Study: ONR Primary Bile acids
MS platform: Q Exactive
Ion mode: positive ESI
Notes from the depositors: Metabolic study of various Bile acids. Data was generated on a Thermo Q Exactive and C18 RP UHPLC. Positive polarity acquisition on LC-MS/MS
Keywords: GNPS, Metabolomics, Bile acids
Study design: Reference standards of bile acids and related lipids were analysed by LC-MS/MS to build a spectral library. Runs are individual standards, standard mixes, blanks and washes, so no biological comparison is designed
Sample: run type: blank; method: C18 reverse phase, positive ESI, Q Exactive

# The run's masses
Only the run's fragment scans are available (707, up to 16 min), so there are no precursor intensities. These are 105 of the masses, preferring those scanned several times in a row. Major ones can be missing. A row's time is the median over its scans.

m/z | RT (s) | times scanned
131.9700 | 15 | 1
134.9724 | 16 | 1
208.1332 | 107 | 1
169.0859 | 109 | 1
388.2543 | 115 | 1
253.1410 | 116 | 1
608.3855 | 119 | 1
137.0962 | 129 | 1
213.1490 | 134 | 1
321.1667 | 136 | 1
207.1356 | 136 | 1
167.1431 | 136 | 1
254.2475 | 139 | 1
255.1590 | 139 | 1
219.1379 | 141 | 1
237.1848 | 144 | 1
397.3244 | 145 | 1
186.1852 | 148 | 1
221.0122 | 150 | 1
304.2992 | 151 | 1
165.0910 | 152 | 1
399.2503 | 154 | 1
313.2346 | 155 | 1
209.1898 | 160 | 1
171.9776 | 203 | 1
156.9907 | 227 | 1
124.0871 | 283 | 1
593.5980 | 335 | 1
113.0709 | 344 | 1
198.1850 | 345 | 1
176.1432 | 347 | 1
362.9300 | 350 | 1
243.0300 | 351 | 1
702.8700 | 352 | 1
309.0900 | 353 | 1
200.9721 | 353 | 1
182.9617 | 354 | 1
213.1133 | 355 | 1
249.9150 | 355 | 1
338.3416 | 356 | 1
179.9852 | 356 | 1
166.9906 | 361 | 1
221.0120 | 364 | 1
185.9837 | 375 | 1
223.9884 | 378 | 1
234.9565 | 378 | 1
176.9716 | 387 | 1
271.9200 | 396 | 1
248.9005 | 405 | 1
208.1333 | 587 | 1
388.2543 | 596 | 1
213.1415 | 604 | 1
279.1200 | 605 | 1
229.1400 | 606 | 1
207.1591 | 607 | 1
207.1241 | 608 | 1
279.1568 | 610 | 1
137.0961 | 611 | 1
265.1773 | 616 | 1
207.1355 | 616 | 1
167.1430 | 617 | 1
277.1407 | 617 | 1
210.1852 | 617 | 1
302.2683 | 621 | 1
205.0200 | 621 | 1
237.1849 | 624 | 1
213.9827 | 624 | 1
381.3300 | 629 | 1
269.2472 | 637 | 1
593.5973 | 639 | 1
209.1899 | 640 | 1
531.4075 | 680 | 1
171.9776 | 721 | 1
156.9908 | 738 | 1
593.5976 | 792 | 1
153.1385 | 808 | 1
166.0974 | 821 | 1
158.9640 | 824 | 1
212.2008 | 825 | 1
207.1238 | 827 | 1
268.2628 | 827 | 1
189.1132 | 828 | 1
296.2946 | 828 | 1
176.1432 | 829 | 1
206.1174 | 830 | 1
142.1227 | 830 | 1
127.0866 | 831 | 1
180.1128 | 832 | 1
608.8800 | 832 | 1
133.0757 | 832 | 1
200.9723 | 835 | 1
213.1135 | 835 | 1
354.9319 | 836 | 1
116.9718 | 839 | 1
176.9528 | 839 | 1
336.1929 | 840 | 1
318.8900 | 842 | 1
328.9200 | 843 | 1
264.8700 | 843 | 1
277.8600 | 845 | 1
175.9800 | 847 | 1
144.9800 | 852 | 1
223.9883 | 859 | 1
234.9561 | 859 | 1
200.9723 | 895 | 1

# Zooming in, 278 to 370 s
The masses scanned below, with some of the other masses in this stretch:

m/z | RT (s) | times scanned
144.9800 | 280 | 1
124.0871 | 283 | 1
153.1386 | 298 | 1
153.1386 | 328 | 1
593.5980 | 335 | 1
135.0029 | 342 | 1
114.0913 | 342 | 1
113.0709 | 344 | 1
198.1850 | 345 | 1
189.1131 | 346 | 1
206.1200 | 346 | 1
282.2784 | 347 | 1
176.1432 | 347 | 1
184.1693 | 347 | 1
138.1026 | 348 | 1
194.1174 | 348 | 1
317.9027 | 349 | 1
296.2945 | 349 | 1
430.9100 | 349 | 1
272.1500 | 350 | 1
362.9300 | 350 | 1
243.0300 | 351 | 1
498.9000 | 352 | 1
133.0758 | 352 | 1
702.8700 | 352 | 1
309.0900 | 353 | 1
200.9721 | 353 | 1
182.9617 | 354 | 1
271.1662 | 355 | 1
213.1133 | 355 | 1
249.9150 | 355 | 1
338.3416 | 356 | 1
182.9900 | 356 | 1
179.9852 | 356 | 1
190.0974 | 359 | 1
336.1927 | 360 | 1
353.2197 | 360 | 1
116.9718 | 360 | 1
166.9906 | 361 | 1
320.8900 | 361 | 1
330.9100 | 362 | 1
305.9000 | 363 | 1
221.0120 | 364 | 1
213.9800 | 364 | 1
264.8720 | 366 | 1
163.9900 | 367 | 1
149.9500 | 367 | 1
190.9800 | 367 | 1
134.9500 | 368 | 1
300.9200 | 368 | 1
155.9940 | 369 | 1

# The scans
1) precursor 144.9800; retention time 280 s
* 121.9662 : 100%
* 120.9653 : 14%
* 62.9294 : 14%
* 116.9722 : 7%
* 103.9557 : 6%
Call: Likely inorganic or metal-containing ion.

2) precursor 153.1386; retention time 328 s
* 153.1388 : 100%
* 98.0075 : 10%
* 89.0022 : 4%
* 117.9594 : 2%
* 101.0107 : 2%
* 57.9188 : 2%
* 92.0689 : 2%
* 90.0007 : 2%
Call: Ion formula probably C9H17N2+. This ion alone may not settle the call.

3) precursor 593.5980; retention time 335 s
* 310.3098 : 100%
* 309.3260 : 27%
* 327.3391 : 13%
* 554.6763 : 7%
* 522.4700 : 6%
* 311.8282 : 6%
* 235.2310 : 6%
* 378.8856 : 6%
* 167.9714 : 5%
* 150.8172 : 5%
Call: Ion formula probably C38H77N2O2+. The call may need more than this one scan.
Ranked candidates for C38H76N2O2 [M+H]+: CCCCCCCCCCCCCCCCCC(=O)NCCNC(=O)CCCCCCCCCCCCCCCCC 41% | not listed 59%
Assigned peaks: 310.3098 C20H40NO+ | 309.3260 C20H41N2+

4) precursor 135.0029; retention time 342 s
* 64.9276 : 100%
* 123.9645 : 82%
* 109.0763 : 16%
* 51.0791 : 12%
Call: Likely inorganic or metal-containing ion.

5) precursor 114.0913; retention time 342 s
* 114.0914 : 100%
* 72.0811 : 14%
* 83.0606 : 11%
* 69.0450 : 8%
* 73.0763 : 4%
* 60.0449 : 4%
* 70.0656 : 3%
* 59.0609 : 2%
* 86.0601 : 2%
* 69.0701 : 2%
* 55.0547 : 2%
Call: Likely formula C6H11NO ([M+H]+, ion C6H12NO+).
Ranked candidates for C6H11NO [M+H]+: Caprolactam, OC1=NCCCCC1 32% | 4-iminohexan-2-one, CCC(=N)CC(C)=O 3% | not listed 65%
Assigned peaks: 114.0914 C6H12NO+ precursor | 86.0601 C4H8NO+ | 72.0811 C4H10N+ | 70.0656 C4H8N+ | 69.0701 C5H9+ | 60.0449 C2H6NO+ | 55.0547 C4H7+

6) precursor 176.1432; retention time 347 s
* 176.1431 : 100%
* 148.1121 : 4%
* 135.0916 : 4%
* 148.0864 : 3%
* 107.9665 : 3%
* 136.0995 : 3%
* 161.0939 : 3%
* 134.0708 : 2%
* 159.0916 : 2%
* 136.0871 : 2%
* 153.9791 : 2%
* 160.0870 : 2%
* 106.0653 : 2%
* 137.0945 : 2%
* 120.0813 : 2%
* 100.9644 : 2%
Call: Ion formula probably C12H18N+.

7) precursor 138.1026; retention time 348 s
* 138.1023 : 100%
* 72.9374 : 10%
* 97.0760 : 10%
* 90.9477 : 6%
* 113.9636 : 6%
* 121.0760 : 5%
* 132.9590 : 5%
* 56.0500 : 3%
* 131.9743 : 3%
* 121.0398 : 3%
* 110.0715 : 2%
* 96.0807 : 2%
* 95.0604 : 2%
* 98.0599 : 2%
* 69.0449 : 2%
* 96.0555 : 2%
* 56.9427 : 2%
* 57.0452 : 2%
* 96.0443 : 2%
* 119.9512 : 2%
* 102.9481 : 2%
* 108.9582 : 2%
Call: Ion formula C7H12N3+; adduct and structure open.

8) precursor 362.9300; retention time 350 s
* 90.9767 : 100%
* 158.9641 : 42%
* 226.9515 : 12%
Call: Likely salt cluster ion.

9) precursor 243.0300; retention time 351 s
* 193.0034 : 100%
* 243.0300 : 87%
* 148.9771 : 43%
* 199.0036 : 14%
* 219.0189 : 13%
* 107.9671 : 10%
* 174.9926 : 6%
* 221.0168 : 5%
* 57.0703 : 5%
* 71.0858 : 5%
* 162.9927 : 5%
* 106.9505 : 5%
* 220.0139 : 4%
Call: Not annotated.

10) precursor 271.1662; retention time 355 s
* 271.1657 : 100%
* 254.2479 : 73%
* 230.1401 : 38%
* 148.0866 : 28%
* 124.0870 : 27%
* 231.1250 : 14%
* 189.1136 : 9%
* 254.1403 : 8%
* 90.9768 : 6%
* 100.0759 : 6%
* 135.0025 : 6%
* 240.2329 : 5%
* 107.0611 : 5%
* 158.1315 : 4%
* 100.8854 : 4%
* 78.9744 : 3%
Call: Ion formula probably C14H19N6+. This ion alone may not settle the call.
Assigned peaks: 271.1657 C14H19N6+ precursor | 254.1403 C14H16N5+ | 230.1401 C12H16N5+ | 189.1136 C10H13N4+ | 148.0866 C8H10N3+ | 124.0870 C6H10N3+ | 107.0611 C6H7N2+

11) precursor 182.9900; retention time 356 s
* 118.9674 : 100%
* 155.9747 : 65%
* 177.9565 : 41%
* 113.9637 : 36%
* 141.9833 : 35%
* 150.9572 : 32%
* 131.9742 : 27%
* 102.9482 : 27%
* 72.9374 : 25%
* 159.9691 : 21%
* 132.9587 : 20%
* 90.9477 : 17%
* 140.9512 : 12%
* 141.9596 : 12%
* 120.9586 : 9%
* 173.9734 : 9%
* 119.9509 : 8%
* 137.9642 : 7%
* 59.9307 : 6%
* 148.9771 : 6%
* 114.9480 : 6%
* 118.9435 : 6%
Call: Likely inorganic or metal-containing ion.

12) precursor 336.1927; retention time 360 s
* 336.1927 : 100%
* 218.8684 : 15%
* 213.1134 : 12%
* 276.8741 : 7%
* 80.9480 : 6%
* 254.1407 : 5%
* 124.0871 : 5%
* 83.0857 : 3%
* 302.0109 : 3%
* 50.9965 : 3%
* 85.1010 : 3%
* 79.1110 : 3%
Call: Unknown.

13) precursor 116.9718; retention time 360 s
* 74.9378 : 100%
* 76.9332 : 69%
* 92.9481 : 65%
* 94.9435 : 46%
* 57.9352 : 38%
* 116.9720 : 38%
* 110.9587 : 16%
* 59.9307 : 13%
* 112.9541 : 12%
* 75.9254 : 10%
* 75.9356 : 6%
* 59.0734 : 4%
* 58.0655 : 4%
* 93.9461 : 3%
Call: Likely inorganic or metal-containing ion.

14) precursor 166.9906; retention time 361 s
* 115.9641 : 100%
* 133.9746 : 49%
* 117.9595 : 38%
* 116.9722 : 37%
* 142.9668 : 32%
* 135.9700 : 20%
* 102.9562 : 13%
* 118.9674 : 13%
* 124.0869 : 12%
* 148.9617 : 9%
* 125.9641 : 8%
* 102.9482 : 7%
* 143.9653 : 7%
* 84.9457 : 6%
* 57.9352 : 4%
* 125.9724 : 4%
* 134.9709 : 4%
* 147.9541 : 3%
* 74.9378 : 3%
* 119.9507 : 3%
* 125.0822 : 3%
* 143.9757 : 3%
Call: Likely inorganic or metal-containing ion.

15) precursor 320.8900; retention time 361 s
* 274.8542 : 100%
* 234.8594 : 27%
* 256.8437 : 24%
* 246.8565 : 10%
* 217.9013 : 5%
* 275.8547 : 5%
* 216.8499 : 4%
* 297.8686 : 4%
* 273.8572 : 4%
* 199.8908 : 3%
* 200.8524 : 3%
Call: Likely inorganic or metal-containing ion.

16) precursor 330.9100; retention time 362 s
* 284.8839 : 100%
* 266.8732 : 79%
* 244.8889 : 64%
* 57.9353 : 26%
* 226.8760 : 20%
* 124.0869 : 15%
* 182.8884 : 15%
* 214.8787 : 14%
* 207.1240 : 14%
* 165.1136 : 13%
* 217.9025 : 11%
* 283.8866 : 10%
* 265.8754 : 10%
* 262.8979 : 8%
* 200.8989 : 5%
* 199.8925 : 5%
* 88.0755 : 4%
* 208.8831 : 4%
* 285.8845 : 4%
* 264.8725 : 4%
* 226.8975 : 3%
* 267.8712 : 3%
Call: Likely inorganic or metal-containing ion.

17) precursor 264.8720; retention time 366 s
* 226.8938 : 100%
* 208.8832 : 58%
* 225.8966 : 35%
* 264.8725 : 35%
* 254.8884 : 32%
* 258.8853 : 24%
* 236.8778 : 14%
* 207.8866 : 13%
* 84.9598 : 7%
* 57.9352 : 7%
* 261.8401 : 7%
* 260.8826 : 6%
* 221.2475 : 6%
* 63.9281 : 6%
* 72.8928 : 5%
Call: Likely inorganic or metal-containing ion.

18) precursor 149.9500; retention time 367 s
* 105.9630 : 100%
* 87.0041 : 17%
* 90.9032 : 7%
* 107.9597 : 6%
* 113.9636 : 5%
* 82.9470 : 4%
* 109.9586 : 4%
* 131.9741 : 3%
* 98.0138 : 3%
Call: Likely inorganic or metal-containing ion.

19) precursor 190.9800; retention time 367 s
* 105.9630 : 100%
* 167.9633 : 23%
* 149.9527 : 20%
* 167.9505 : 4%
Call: Likely inorganic or metal-containing ion.

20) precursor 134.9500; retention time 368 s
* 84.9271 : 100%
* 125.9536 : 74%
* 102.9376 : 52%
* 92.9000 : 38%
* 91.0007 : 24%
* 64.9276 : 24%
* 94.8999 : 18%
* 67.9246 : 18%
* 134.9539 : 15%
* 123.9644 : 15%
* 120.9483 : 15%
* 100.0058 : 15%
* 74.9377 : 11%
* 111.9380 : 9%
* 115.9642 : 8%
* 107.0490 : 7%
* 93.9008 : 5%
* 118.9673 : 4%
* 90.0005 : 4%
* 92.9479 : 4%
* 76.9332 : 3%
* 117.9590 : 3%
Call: Likely inorganic or metal-containing ion.

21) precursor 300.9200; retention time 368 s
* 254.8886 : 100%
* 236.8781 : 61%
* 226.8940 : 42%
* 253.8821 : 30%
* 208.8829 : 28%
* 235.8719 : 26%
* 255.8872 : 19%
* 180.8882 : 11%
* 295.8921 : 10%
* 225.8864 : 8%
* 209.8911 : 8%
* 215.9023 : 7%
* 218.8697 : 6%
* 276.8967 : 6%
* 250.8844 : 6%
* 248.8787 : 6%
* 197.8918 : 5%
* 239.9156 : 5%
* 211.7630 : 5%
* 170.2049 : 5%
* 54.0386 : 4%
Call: Likely inorganic or metal-containing ion.

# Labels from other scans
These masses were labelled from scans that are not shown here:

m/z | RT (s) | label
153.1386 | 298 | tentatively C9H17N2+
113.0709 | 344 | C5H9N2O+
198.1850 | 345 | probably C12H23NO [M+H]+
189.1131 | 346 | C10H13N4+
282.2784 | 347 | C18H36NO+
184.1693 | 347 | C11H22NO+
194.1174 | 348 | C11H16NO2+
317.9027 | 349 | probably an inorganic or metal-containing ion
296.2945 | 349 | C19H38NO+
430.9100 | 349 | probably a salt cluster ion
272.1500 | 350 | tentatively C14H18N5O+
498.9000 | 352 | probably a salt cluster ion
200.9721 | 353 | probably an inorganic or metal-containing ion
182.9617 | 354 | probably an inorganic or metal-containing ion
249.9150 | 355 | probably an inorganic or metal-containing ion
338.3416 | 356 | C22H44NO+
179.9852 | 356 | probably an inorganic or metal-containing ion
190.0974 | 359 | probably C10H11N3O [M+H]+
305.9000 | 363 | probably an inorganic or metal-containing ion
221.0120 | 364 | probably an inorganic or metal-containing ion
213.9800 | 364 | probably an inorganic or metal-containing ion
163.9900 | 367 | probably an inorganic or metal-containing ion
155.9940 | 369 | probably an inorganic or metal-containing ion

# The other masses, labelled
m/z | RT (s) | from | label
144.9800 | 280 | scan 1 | probably an inorganic or metal-containing ion
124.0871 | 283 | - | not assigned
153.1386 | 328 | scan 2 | tentatively C9H17N2+
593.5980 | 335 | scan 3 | tentatively C38H77N2O2+
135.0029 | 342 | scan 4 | probably an inorganic or metal-containing ion
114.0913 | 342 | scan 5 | probably C6H11NO [M+H]+
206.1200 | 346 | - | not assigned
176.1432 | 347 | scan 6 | tentatively C12H18N+
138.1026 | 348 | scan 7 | probably C7H12N3+
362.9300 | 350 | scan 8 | probably a salt cluster ion
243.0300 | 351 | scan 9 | not assigned
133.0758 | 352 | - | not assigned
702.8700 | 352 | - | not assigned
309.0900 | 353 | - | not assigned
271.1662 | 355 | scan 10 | tentatively C14H19N6+
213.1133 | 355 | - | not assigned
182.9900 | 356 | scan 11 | probably an inorganic or metal-containing ion
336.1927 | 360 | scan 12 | not assigned
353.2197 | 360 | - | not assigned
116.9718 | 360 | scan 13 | probably an inorganic or metal-containing ion
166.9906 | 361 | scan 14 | probably an inorganic or metal-containing ion
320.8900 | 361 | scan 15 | probably an inorganic or metal-containing ion
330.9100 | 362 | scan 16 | probably an inorganic or metal-containing ion
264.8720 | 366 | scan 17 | probably an inorganic or metal-containing ion
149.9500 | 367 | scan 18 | probably an inorganic or metal-containing ion
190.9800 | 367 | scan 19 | probably an inorganic or metal-containing ion
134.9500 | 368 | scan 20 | probably an inorganic or metal-containing ion
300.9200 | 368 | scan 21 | probably an inorganic or metal-containing ion